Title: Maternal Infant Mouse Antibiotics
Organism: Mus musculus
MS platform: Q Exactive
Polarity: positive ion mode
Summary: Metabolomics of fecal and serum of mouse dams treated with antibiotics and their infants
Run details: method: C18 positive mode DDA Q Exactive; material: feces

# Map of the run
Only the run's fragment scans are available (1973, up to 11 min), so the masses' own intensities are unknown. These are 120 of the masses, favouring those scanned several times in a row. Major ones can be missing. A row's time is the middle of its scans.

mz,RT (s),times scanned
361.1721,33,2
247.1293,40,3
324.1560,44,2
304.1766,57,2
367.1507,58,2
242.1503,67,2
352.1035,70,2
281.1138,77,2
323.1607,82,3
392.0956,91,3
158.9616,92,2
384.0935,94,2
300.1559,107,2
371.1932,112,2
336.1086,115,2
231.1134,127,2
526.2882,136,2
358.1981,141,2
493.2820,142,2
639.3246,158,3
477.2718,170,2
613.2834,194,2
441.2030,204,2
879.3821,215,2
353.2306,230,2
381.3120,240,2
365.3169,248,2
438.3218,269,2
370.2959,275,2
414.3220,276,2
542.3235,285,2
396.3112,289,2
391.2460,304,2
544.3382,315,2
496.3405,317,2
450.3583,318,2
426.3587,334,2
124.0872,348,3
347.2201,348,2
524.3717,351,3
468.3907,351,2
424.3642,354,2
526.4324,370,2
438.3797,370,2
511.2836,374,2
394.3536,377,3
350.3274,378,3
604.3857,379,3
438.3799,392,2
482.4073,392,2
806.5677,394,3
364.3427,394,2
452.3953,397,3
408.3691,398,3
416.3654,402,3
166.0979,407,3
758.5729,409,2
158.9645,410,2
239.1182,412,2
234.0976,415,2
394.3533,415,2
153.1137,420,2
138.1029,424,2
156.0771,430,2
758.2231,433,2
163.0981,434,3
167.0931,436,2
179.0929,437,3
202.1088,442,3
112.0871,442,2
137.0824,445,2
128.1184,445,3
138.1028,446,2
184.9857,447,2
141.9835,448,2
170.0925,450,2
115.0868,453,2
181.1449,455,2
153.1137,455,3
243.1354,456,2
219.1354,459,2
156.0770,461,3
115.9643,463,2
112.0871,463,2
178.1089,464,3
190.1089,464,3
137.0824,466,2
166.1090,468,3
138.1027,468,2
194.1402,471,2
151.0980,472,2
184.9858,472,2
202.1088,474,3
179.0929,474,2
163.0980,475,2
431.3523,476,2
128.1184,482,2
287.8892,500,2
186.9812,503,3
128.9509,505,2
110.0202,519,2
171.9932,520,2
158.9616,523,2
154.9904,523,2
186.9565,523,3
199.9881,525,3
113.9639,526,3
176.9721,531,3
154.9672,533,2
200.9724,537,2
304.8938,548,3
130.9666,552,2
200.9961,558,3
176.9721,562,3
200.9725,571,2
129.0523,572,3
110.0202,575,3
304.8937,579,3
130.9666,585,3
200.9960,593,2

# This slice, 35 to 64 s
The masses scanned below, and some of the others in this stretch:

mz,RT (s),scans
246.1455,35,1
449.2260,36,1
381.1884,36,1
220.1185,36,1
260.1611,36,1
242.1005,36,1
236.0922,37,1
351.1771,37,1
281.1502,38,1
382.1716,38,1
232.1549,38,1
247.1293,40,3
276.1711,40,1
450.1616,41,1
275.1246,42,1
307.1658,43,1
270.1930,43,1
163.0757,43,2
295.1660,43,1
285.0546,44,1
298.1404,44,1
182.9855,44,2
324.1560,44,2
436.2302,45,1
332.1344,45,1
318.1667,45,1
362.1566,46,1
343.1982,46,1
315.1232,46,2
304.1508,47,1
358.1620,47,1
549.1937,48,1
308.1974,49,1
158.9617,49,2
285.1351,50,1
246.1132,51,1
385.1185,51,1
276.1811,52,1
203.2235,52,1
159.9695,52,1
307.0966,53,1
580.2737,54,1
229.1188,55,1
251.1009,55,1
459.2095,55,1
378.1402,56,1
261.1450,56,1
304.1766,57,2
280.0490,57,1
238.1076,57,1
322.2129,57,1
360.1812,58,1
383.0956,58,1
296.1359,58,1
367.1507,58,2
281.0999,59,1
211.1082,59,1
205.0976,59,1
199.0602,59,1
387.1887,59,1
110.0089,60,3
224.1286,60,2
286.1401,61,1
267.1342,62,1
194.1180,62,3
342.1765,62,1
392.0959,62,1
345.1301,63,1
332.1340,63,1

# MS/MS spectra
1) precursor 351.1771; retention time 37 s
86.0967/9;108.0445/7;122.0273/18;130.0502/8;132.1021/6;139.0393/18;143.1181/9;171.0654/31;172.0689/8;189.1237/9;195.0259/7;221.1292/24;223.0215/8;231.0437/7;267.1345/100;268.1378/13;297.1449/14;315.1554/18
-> Best ion formula, uncertain: C14H27N2O8+.
Fragment ions: 315.1554: C14H23N2O6+ loss of 2 H2O; 297.1449: C14H21N2O5+ loss of 3 H2O; 267.1345: C13H19N2O4+; 221.1292: C12H17N2O2+; 195.0259: C4H7N2O7+; 189.1237: C8H17N2O3+; 171.0654: C8H11O4+; 143.1181: C7H15N2O+; 139.0393: C7H7O3+; 132.1021: C6H14NO2+; 130.0502: C5H8NO3+; 108.0445: C6H6NO+; 86.0967: C5H12N+

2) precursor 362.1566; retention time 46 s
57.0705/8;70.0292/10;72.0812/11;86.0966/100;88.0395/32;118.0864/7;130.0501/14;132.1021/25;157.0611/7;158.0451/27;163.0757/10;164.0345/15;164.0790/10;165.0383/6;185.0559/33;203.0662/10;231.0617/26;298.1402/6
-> Likely formula C14H23N3O8 ([M+H]+, ion C14H24N3O8+).
Fragment ions: 298.1402: C13H20N3O5+ loss of CH2O2 + H2O; 231.0617: C8H11N2O6+; 203.0662: C7H11N2O5+; 185.0559: C7H9N2O4+; 164.0345: C8H6NO3+; 163.0757: C10H11O2+; 158.0451: C6H8NO4+; 157.0611: C6H9N2O3+; 132.1021: C6H14NO2+; 130.0501: C5H8NO3+; 118.0864: C5H12NO2+; 88.0395: C3H6NO2+; 86.0966: C5H12N+; 72.0812: C4H10N+; 70.0292: C3H4NO+; 57.0705: C4H9+
Candidates for C14H23N3O8 [M+H]+, with the chance of each: Asp-Asp-Ile, CCC(C)C(NC(=O)C(CC(=O)O)NC(=O)C(N)CC(=O)O)C(=O)O (0.10); Asp-Asp-Leu, CC(C)CC(NC(=O)C(CC(=O)O)NC(=O)C(N)CC(=O)O)C(=O)O (0.08); something else (0.82)

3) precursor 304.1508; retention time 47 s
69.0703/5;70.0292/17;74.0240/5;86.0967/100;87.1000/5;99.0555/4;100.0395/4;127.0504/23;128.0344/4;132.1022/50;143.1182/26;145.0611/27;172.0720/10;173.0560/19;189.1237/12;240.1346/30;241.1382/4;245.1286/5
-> Likely formula C12H21N3O6 ([M+H]+, ion C12H22N3O6+). Class: Polypeptides.
Fragment ions: 240.1346: C11H18N3O3+ loss of CH2O2 + H2O; 189.1237: C8H17N2O3+; 173.0560: C6H9N2O4+; 172.0720: C6H10N3O3+; 145.0611: C5H9N2O3+; 143.1182: C7H15N2O+; 132.1022: C6H14NO2+; 127.0504: C5H7N2O2+; 100.0395: C4H6NO2+; 99.0555: C4H7N2O+; 86.0967: C5H12N+; 74.0240: C2H4NO2+; 70.0292: C3H4NO+; 69.0703: C5H9+
Candidates for C12H21N3O6 [M+H]+, with the chance of each: Asp-Gly-Leu, CC(C)CC(NC(=O)CNC(=O)C(N)CC(=O)O)C(=O)O (0.16); Asp-Gly-Ile, CCC(C)C(NC(=O)CNC(=O)C(N)CC(=O)O)C(=O)O (0.09); something else (0.75)

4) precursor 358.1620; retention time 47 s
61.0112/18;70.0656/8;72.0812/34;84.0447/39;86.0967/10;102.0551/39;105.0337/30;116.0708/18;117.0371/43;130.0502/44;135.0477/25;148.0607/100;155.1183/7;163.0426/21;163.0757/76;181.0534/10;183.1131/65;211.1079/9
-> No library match. Formula: undetermined. Small ions: 155.1183 C8H15N2O+, 148.0607 C5H10NO4+, 130.0502 C5H8NO3+, 116.0708 C5H10NO2+, 102.0551 C4H8NO2+, 86.0967 C5H12N+, 84.0447 C4H6NO+, 72.0812 C4H10N+, 70.0656 C4H8N+.

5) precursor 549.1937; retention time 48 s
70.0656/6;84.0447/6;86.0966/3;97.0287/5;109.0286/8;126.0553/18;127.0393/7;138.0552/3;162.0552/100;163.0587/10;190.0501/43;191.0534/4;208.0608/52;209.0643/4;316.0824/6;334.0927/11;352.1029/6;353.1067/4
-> Likely formula C22H29NO14 ([M+NH4]+, ion C22H33N2O14+).
Fragment ions: 352.1029: C16H18NO8+; 208.0608: C10H10NO4+; 190.0501: C10H8NO3+; 162.0552: C9H8NO2+; 127.0393: C6H7O3+; 126.0553: C6H8NO2+; 109.0286: C6H5O2+; 97.0287: C5H5O2+; 84.0447: C4H6NO+; 70.0656: C4H8N+

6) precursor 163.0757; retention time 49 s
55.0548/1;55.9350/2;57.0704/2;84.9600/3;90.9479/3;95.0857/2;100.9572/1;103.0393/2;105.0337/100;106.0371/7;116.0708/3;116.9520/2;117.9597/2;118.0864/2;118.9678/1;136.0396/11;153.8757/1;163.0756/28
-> Likely formula C10H10O2 ([M+H]+, ion C10H11O2+). A better scan would help confirm this.
Fragment ions: 163.0756: precursor; 105.0337: C7H5O+ loss of C3H6O
Candidates, with the chance of each: Allyl benzoate, C=CCOC(=O)c1ccccc1 as [M+H]+ (0.09); CC(C)C(=O)c1ccc(O)c(O)c1 as [M+H-H2O]+ (0.06); Benzoylacetone, CC(=O)CC(=O)c1ccccc1 as [M+H]+ (0.06); something else (0.79)

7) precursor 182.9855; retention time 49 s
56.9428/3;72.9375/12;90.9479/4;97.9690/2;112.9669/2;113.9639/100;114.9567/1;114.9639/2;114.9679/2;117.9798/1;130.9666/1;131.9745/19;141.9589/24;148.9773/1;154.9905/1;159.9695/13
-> Likely inorganic or metal-containing ion.

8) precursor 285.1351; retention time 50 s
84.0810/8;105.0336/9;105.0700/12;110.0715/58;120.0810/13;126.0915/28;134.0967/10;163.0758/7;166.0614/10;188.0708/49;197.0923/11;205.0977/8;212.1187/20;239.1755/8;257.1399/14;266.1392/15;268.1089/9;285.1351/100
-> Likely formula C15H16N4O2 ([M+H]+, ion C15H17N4O2+).
Fragment ions: 285.1351: precursor; 268.1089: C15H14N3O2+ loss of NH3; 257.1399: C14H17N4O+ loss of CO; 212.1187: C13H14N3+ loss of C2H3NO2; 205.0977: C11H13N2O2+ loss of C4H4N2; 188.0708: C11H10NO2+ loss of C4H7N3; 166.0614: C7H8N3O2+; 163.0758: C10H11O2+; 134.0967: C9H12N+; 126.0915: C7H12NO+; 120.0810: C8H10N+; 110.0715: C5H8N3+; 105.0700: C8H9+; 105.0336: C7H5O+; 84.0810: C5H10N+
Candidates, with the chance of each: CYCLO(-HIS-PHE), O=C1NC(Cc2cnc[nH]2)C(=O)NC1Cc1ccccc1 as [M+H]+ (0.45); Phe-his, NC(Cc1ccccc1)C(=O)NC(Cc1cnc[nH]1)C(=O)O as [M+H-H2O]+ (0.07); something else (0.48)

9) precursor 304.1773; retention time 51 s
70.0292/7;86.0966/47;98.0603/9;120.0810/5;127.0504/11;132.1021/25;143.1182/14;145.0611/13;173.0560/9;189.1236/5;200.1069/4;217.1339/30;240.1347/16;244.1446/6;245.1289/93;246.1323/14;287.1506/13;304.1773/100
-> Likely N=C(N)NCCCC1NC(=O)C(Cc2ccccc2)NC1=O or a close isomer (C15H21N5O2, [M+H]+). Class: Carboxylic acids and derivatives.
Fragment ions: 304.1773: precursor; 287.1506: C15H19N4O2+ loss of NH3; 245.1289: C14H17N2O2+ loss of CH5N3; 244.1446: C14H18N3O+ loss of CH4N2O; 217.1339: C13H17N2O+ loss of C2H5N3O; 200.1069: C13H14NO+; 143.1182: C7H15N2O+; 132.1021: C6H14NO2+; 127.0504: C5H7N2O2+; 120.0810: C8H10N+; 98.0603: C5H8NO+; 86.0966: C5H12N+; 70.0292: C3H4NO+

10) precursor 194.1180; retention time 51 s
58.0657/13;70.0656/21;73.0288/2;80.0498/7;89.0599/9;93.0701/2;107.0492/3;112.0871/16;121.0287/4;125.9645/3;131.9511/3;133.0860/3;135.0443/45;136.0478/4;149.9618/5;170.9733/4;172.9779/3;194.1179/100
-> Likely formula C11H15NO2 ([M+H]+, ion C11H16NO2+).
Fragment ions: 194.1179: precursor; 135.0443: C8H7O2+ loss of C3H9N; 121.0287: C7H5O2+ loss of C4H11N; 107.0492: C7H7O+ loss of C4H9NO; 93.0701: C7H9+; 80.0498: C5H6N+; 73.0288: C3H5O2+; 70.0656: C4H8N+; 58.0657: C3H8N+

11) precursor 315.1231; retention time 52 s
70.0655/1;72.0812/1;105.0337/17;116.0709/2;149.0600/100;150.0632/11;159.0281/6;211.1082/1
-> [M+H]+ of C18H18O5, probably Diethylene glycol dibenzoate, O=C(OCCOCCOC(=O)c1ccccc1)c1ccccc1.
Fragment ions: 149.0600: C9H9O2+ (*CCOC(=O)c1ccccc1); 105.0337: C7H5O+ benzoyl
Candidates for C18H18O5 [M+H]+, with the chance of each: Diethylene glycol dibenzoate, O=C(OCCOCCOC(=O)c1ccccc1)c1ccccc1 (0.84); something else (0.16)

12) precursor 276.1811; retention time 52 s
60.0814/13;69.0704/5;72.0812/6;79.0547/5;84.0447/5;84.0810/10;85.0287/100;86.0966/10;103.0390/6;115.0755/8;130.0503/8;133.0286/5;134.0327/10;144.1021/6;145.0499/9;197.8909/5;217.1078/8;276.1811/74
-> Lipid: CAR 6:0;O (C13H25NO5, [M+H]+).
Fragment ions: 276.1811: precursor; 217.1078: C10H17O5+ loss of C3H9N; 145.0499: C6H9O4+; 144.1021: C7H14NO2+; 133.0286: C8H5O2+; 130.0503: C5H8NO3+; 115.0755: C6H11O2+; 103.0390: C4H7O3+; 86.0966: C5H12N+; 85.0287: C4H5O2+; 84.0810: C5H10N+; 84.0447: C4H6NO+; 79.0547: C6H7+; 72.0812: C4H10N+; 69.0704: C5H9+; 60.0814: C3H10N+

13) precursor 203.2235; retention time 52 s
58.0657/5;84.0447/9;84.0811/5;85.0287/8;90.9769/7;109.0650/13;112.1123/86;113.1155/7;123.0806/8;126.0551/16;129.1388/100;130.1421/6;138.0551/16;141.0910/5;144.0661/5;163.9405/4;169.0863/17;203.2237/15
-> Likely Spermine, NCCCNCCCCNCCCN or a close isomer (C10H26N4, [M+H]+). Much of the strong signal is not assigned to this ion.

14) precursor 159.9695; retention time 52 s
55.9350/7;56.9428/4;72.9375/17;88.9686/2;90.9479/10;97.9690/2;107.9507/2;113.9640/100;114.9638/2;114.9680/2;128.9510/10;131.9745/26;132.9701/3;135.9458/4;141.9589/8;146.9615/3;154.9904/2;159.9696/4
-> Likely inorganic or metal-containing ion.

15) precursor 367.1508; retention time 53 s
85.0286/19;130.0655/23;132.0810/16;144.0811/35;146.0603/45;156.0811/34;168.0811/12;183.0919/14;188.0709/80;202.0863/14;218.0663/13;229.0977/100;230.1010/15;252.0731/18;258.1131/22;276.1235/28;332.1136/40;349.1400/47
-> Likely 1-beta-D-Glucopyranosyl-L-tryptophan, NC(Cc1cn(C2OC(CO)C(O)C(O)C2O)c2ccccc12)C(=O)O or a close isomer (C17H22N2O7, [M+H]+).
Fragment ions: 349.1400: C17H21N2O6+ loss of H2O; 332.1136: C17H18NO6+ loss of H2O + NH3; 276.1235: C15H18NO4+ loss of C2H5NO3; 258.1131: C15H16NO3+; 229.0977: C13H13N2O2+; 218.0663: C8H12NO6+; 202.0863: C12H12NO2+; 188.0709: C11H10NO2+; 183.0919: C12H11N2+; 168.0811: C12H10N+; 156.0811: C11H10N+; 146.0603: C9H8NO+; 144.0811: C10H10N+; 132.0810: C9H10N+; 130.0655: C9H8N+; 85.0286: C4H5O2+

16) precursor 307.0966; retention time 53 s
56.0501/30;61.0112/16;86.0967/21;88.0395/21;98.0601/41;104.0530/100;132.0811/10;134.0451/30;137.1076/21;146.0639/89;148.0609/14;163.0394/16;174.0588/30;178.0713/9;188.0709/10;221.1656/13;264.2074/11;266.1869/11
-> Likely formula C11H18N2O6S ([M+H]+, ion C11H19N2O6S+). Class: Carboxylic acids and derivatives.
Fragment ions: 178.0713: C6H12NO5+; 174.0588: C7H12NO2S+; 163.0394: C9H7O3+; 148.0609: C5H10NO4+; 146.0639: C6H12NOS+; 137.1076: C8H13N2+; 134.0451: C4H8NO4+; 132.0811: C9H10N+; 104.0530: C4H10NS+; 98.0601: C5H8NO+; 88.0395: C3H6NO2+; 86.0967: C5H12N+; 61.0112: C2H5S+; 56.0501: C3H6N+
Candidates for C11H18N2O6S [M+H]+, with the chance of each: CSCCC(NC(C)=O)C(=O)NC(CC(=O)O)C(=O)O (in silico) (0.23); something else (0.77)

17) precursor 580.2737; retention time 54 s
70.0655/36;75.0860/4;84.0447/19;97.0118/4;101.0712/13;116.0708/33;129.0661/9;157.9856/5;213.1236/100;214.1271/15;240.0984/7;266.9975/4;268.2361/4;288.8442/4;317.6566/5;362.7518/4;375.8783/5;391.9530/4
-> Likely formula C25H37N7O9 ([M+H]+, ion C25H38N7O9+). Class: Polypeptides.
Fragment ions: 240.0984: C10H14N3O4+; 213.1236: C10H17N2O3+; 129.0661: C5H9N2O2+; 116.0708: C5H10NO2+; 101.0712: C4H9N2O+; 84.0447: C4H6NO+; 70.0655: C4H8N+
Candidates for C25H37N7O9 [M+H]+, with the chance of each: NC(=O)CCC(NC(=O)C1CCC(=O)N1)C(=O)NC(CCC(N)=O)C(=O)N1CCCC1C(=O)N1CCCC1C(=O)O (in silico) (0.23); something else (0.77)

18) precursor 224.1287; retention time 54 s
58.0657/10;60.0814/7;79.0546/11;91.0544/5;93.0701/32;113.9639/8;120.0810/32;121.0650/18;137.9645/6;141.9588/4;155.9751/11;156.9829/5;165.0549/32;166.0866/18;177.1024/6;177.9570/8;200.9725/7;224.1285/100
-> Ion formula C12H18NO3+; adduct and structure open. A better scan would help confirm this.
Fragment ions: 224.1285: precursor; 166.0866: C9H12NO2+ loss of C3H6O; 165.0549: C9H9O3+ loss of C3H9N; 121.0650: C8H9O+; 120.0810: C8H10N+; 93.0701: C7H9+; 91.0544: C7H7+; 79.0546: C6H7+; 60.0814: C3H10N+; 58.0657: C3H8N+

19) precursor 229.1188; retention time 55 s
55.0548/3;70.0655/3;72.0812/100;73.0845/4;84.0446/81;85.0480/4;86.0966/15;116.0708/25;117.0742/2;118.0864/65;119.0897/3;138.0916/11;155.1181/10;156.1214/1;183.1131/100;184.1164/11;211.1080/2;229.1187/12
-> Ion formula C10H17N2O4+; adduct and structure open. Class: Carboxylic acids and derivatives.
Fragment ions: 229.1187: precursor; 183.1131: C9H15N2O2+ loss of CH2O2; 155.1181: C8H15N2O+ loss of C2H2O3; 138.0916: C8H12NO+ loss of C2H5NO3; 118.0864: C5H12NO2+; 116.0708: C5H10NO2+; 86.0966: C5H12N+; 84.0446: C4H6NO+; 72.0812: C4H10N+

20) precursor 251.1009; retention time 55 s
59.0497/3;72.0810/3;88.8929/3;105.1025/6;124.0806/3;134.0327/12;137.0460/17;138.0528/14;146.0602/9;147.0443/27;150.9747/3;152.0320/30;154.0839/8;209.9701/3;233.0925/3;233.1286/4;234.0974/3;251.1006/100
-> Ion formula C10H16N2NaO4+; adduct and structure open. Class: Carboxylic acids and derivatives. This ion alone may not settle the call.
Fragment ions: 251.1006: precursor; 154.0839: C6H13NNaO2+ loss of C4H3NO2; 152.0320: C5H7NNaO3+ loss of C5H9NO; 150.9747: C3N2NaO4+; 147.0443: C9H7O2+; 146.0602: C9H8NO+; 138.0528: C5H9NNaO2+; 105.1025: C4H13N2O+; 72.0810: C4H10N+; 59.0497: C3H7O+

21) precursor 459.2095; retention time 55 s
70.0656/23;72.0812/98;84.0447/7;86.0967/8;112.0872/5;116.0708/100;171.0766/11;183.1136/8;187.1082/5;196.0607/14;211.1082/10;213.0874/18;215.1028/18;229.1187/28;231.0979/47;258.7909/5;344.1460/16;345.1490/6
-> Likely formula C19H30N4O9 ([M+H]+, ion C19H31N4O9+).
Fragment ions: 344.1460: C14H22N3O7+; 231.0979: C9H15N2O5+; 229.1187: C10H17N2O4+; 215.1028: C9H15N2O4+; 213.0874: C9H13N2O4+; 211.1082: C10H15N2O3+; 196.0607: C9H10NO4+; 187.1082: C8H15N2O3+; 183.1136: C9H15N2O2+; 171.0766: C7H11N2O3+; 116.0708: C5H10NO2+; 112.0872: C5H10N3+; 86.0967: C5H12N+; 84.0447: C4H6NO+; 72.0812: C4H10N+; 70.0656: C4H8N+
Candidates for C19H30N4O9 [M+H]+, with the chance of each: CC(C)C(N)C(=O)NC(CCC(=O)O)C(=O)NC(CC(=O)O)C(=O)N1CCCC1C(=O)O (in silico) (0.22); something else (0.78)

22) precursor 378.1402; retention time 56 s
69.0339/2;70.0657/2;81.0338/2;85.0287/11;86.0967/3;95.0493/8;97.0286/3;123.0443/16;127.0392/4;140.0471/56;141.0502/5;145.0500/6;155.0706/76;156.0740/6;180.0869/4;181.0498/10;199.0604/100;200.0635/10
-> [M+NH4]+ of C15H20O10: Glucosyringic acid, COc1cc(C(=O)O)cc(OC)c1OC1OC(CO)C(O)C(O)C1O, or an isomer much like it. Class: Tannins.
Fragment ions: 199.0604: C9H11O5+; 181.0498: C9H9O4+; 180.0869: C6H14NO5+; 155.0706: C8H11O3+; 145.0500: C6H9O4+; 140.0471: C7H8O3+•; 123.0443: C7H7O2+; 95.0493: C6H7O+; 85.0287: C4H5O2+
Candidates for C15H20O10 [M+NH4]+, with the chance of each: Glucosyringic acid, COc1cc(C(=O)O)cc(OC)c1OC1OC(CO)C(O)C(O)C1O (0.40); Benzoic acid + 1O, 2MeO, O-Hex, COc1cc(C(=O)OC2OC(CO)C(O)C(O)C2O)cc(OC)c1O (0.12); something else (0.48)

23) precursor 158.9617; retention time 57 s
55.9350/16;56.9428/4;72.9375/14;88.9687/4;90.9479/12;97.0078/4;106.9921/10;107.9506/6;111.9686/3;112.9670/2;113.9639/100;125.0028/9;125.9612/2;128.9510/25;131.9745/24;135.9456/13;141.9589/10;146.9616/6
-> Likely salt cluster ion.

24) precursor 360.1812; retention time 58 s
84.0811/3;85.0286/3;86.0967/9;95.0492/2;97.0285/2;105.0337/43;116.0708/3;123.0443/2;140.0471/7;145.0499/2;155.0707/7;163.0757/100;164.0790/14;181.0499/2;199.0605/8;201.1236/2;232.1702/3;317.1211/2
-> Tentatively Di(propylene glycol) dibenzoate, CC(COCC(C)OC(=O)c1ccccc1)OC(=O)c1ccccc1 (C20H22O5, [M+NH4]+). Class: Benzene and substituted derivatives.
Fragment ions: 199.0605: C9H11O5+; 163.0757: C10H11O2+; 155.0707: C8H11O3+; 105.0337: C7H5O+
Candidates for C20H22O5 [M+NH4]+, with the chance of each: Di(propylene glycol) dibenzoate, CC(COCC(C)OC(=O)c1ccccc1)OC(=O)c1ccccc1 (0.60); 2-(2-benzoyloxypropoxy)propyl benzoate, CC(COC(=O)c1ccccc1)OCC(C)OC(=O)c1ccccc1 (0.14); 2-(1-benzoyloxypropan-2-yloxy)propyl benzoate, CC(COC(=O)c1ccccc1)OC(C)COC(=O)c1ccccc1 (0.06); 3-(3-benzoyloxypropoxy)propyl benzoate, O=C(OCCCOCCCOC(=O)c1ccccc1)c1ccccc1 (0.04); something else (0.16)

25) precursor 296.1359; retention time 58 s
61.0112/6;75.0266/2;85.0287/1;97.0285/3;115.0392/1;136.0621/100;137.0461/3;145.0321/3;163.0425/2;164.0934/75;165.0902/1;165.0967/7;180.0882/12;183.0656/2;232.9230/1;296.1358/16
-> Likely formula C12H17N5O4 ([M+H]+, ion C12H18N5O4+). Class: Purine nucleosides.
Fragment ions: 296.1358: precursor; 180.0882: C7H10N5O+; 164.0934: C7H10N5+; 136.0621: C5H6N5+
Candidates for C12H17N5O4 [M+H]+, with the chance of each: n6-ethyladenosine, CCNc1ncnc2c1ncn2C1OC(CO)C(O)C1O (0.37); something else (0.63)

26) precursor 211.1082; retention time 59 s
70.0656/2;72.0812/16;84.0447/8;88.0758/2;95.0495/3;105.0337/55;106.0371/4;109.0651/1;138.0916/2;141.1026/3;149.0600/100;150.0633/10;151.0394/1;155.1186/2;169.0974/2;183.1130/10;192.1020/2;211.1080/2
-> Ion formula C10H15N2O3+; adduct and structure open. This ion alone may not settle the call.
Fragment ions: 211.1080: precursor; 183.1130: C9H15N2O2+ loss of CO; 149.0600: C9H9O2+ loss of CH6N2O; 105.0337: C7H5O+; 84.0447: C4H6NO+; 72.0812: C4H10N+

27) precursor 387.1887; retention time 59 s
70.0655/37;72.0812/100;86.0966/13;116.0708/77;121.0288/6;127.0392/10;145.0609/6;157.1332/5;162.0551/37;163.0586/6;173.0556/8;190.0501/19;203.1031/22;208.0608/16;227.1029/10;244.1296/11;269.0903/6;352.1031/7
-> Likely formula C16H26N4O7 ([M+H]+, ion C16H27N4O7+).
Fragment ions: 244.1296: C10H18N3O4+; 227.1029: C10H15N2O4+; 208.0608: C10H10NO4+; 203.1031: C8H15N2O4+; 190.0501: C10H8NO3+; 173.0556: C6H9N2O4+; 162.0551: C9H8NO2+; 157.1332: C8H17N2O+; 145.0609: C5H9N2O3+; 127.0392: C6H7O3+; 121.0288: C7H5O2+; 116.0708: C5H10NO2+; 86.0966: C5H12N+; 72.0812: C4H10N+; 70.0655: C4H8N+

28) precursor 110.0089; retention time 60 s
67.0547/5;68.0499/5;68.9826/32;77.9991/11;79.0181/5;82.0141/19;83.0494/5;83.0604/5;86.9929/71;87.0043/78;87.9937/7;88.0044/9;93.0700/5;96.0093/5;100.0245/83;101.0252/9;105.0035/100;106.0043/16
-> Probably not a sample metabolite as such: magnesium adduct ion, MgC3H4NO2+.

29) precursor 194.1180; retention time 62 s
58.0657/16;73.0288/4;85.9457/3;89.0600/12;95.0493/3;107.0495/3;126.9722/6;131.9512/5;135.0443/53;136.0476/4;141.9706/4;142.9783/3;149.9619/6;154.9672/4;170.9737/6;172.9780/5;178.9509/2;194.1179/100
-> Best ion formula, uncertain: C11H16NO2+.
Fragment ions: 194.1179: precursor; 135.0443: C8H7O2+ loss of C3H9N; 107.0495: C7H7O+ loss of C4H9NO; 95.0493: C6H7O+ loss of C5H9NO; 73.0288: C3H5O2+; 58.0657: C3H8N+
Candidates for C11H16NO2 [M]+, with the chance of each: (3-carboxyphenyl)methyl-trimethylazanium, C[N+](C)(C)Cc1cccc(C(=O)O)c1 (0.37); (4-carboxyphenyl)methyl-trimethylazanium, C[N+](C)(C)Cc1ccc(C(=O)O)cc1 (0.05); something else (0.58)

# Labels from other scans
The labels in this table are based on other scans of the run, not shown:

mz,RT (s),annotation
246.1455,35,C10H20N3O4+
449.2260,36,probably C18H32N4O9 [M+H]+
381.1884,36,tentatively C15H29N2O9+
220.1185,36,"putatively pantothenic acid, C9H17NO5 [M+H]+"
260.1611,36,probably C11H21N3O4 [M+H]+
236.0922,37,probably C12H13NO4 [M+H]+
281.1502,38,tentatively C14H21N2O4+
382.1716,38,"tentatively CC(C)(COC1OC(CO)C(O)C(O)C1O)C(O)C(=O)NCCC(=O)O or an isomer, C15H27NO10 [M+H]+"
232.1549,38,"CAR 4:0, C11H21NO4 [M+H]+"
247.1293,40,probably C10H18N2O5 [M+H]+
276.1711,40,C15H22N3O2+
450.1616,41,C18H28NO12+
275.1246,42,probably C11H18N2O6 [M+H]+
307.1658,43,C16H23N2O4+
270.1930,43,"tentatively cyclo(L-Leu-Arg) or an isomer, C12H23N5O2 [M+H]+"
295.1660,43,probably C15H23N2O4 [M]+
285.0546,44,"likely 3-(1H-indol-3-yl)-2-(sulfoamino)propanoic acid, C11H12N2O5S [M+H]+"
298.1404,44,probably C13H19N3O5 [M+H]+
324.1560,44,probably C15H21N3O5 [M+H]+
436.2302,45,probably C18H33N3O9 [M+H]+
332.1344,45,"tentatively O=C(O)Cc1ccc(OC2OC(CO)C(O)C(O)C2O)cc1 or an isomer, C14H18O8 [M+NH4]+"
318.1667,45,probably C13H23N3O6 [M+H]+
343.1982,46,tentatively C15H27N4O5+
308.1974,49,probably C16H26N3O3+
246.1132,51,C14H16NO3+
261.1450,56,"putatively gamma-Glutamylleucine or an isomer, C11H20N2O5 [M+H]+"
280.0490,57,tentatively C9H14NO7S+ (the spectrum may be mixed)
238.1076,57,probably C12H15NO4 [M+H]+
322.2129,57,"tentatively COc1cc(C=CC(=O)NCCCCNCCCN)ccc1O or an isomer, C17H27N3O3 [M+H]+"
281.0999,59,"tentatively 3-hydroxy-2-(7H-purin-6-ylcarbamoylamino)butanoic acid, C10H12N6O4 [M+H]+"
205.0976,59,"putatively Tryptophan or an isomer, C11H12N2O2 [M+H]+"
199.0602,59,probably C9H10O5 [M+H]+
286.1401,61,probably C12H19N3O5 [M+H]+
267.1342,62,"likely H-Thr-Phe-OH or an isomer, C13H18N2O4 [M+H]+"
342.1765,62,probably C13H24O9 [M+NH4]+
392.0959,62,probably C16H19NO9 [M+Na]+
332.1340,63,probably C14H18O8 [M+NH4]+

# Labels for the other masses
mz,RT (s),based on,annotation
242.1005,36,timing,probably [M+Na]+ of the molecule that gives 220.1185 (putatively pantothenic acid)
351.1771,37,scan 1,tentatively C14H27N2O8+
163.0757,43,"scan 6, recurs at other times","probably C10H10O2 [M+H]+ (perhaps background, or a peak's tail)"
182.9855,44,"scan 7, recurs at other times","probably an inorganic or metal-containing ion (perhaps background, or a peak's tail)"
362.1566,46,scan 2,probably C14H23N3O8 [M+H]+
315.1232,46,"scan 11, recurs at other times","likely Diethylene glycol dibenzoate, C18H18O5 [M+H]+, usually a lab contaminant (perhaps background, or a peak's tail)"
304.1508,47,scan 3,probably C12H21N3O6 [M+H]+
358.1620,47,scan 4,unassigned
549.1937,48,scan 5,probably C22H29NO14 [M+NH4]+
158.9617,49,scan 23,probably a salt cluster ion
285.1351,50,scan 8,probably C15H16N4O2 [M+H]+
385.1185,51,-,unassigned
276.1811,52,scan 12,"CAR 6:0;O, C13H25NO5 [M+H]+"
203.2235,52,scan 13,"likely Spermine or an isomer, C10H26N4 [M+H]+ (the spectrum may be mixed)"
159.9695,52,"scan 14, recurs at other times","probably an inorganic or metal-containing ion (perhaps background, or a peak's tail)"
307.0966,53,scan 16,probably C11H18N2O6S [M+H]+
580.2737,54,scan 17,probably C25H37N7O9 [M+H]+
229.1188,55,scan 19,C10H17N2O4+
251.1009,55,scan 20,probably C10H16N2NaO4+
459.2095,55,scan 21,probably C19H30N4O9 [M+H]+
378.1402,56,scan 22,"Glucosyringic acid or an isomer, C15H20O10 [M+NH4]+"
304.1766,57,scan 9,"likely N=C(N)NCCCC1NC(=O)C(Cc2ccccc2)NC1=O or an isomer, C15H21N5O2 [M+H]+"
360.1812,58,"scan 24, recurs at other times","tentatively Di(propylene glycol) dibenzoate, C20H22O5 [M+NH4]+, usually a lab contaminant (perhaps background, or a peak's tail)"
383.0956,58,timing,probably [M+Na]+ of the molecule that gives 378.1402 (Glucosyringic acid or an isomer)
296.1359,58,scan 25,probably C12H17N5O4 [M+H]+
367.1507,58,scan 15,"likely 1-beta-D-Glucopyranosyl-L-tryptophan or an isomer, C17H22N2O7 [M+H]+"
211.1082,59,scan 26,probably C10H15N2O3+
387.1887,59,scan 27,probably C16H26N4O7 [M+H]+
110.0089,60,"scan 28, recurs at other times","probably a magnesium adduct ion (perhaps background, or a peak's tail)"
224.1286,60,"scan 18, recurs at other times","probably C12H18NO3+ (perhaps background, or a peak's tail)"
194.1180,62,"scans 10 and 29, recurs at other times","probably C11H15NO2 [M+H]+ (perhaps background, or a peak's tail)"
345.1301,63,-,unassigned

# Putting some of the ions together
- At 36 s, 2 masses probably come from one molecule, putatively pantothenic acid (C9H17NO5): 220.1185 [M+H]+ and 242.1005 [M+Na]+.
- At 56 s, 2 masses probably come from one molecule, Glucosyringic acid or an isomer (C15H20O10): 378.1402 [M+NH4]+ and 383.0956 [M+Na]+.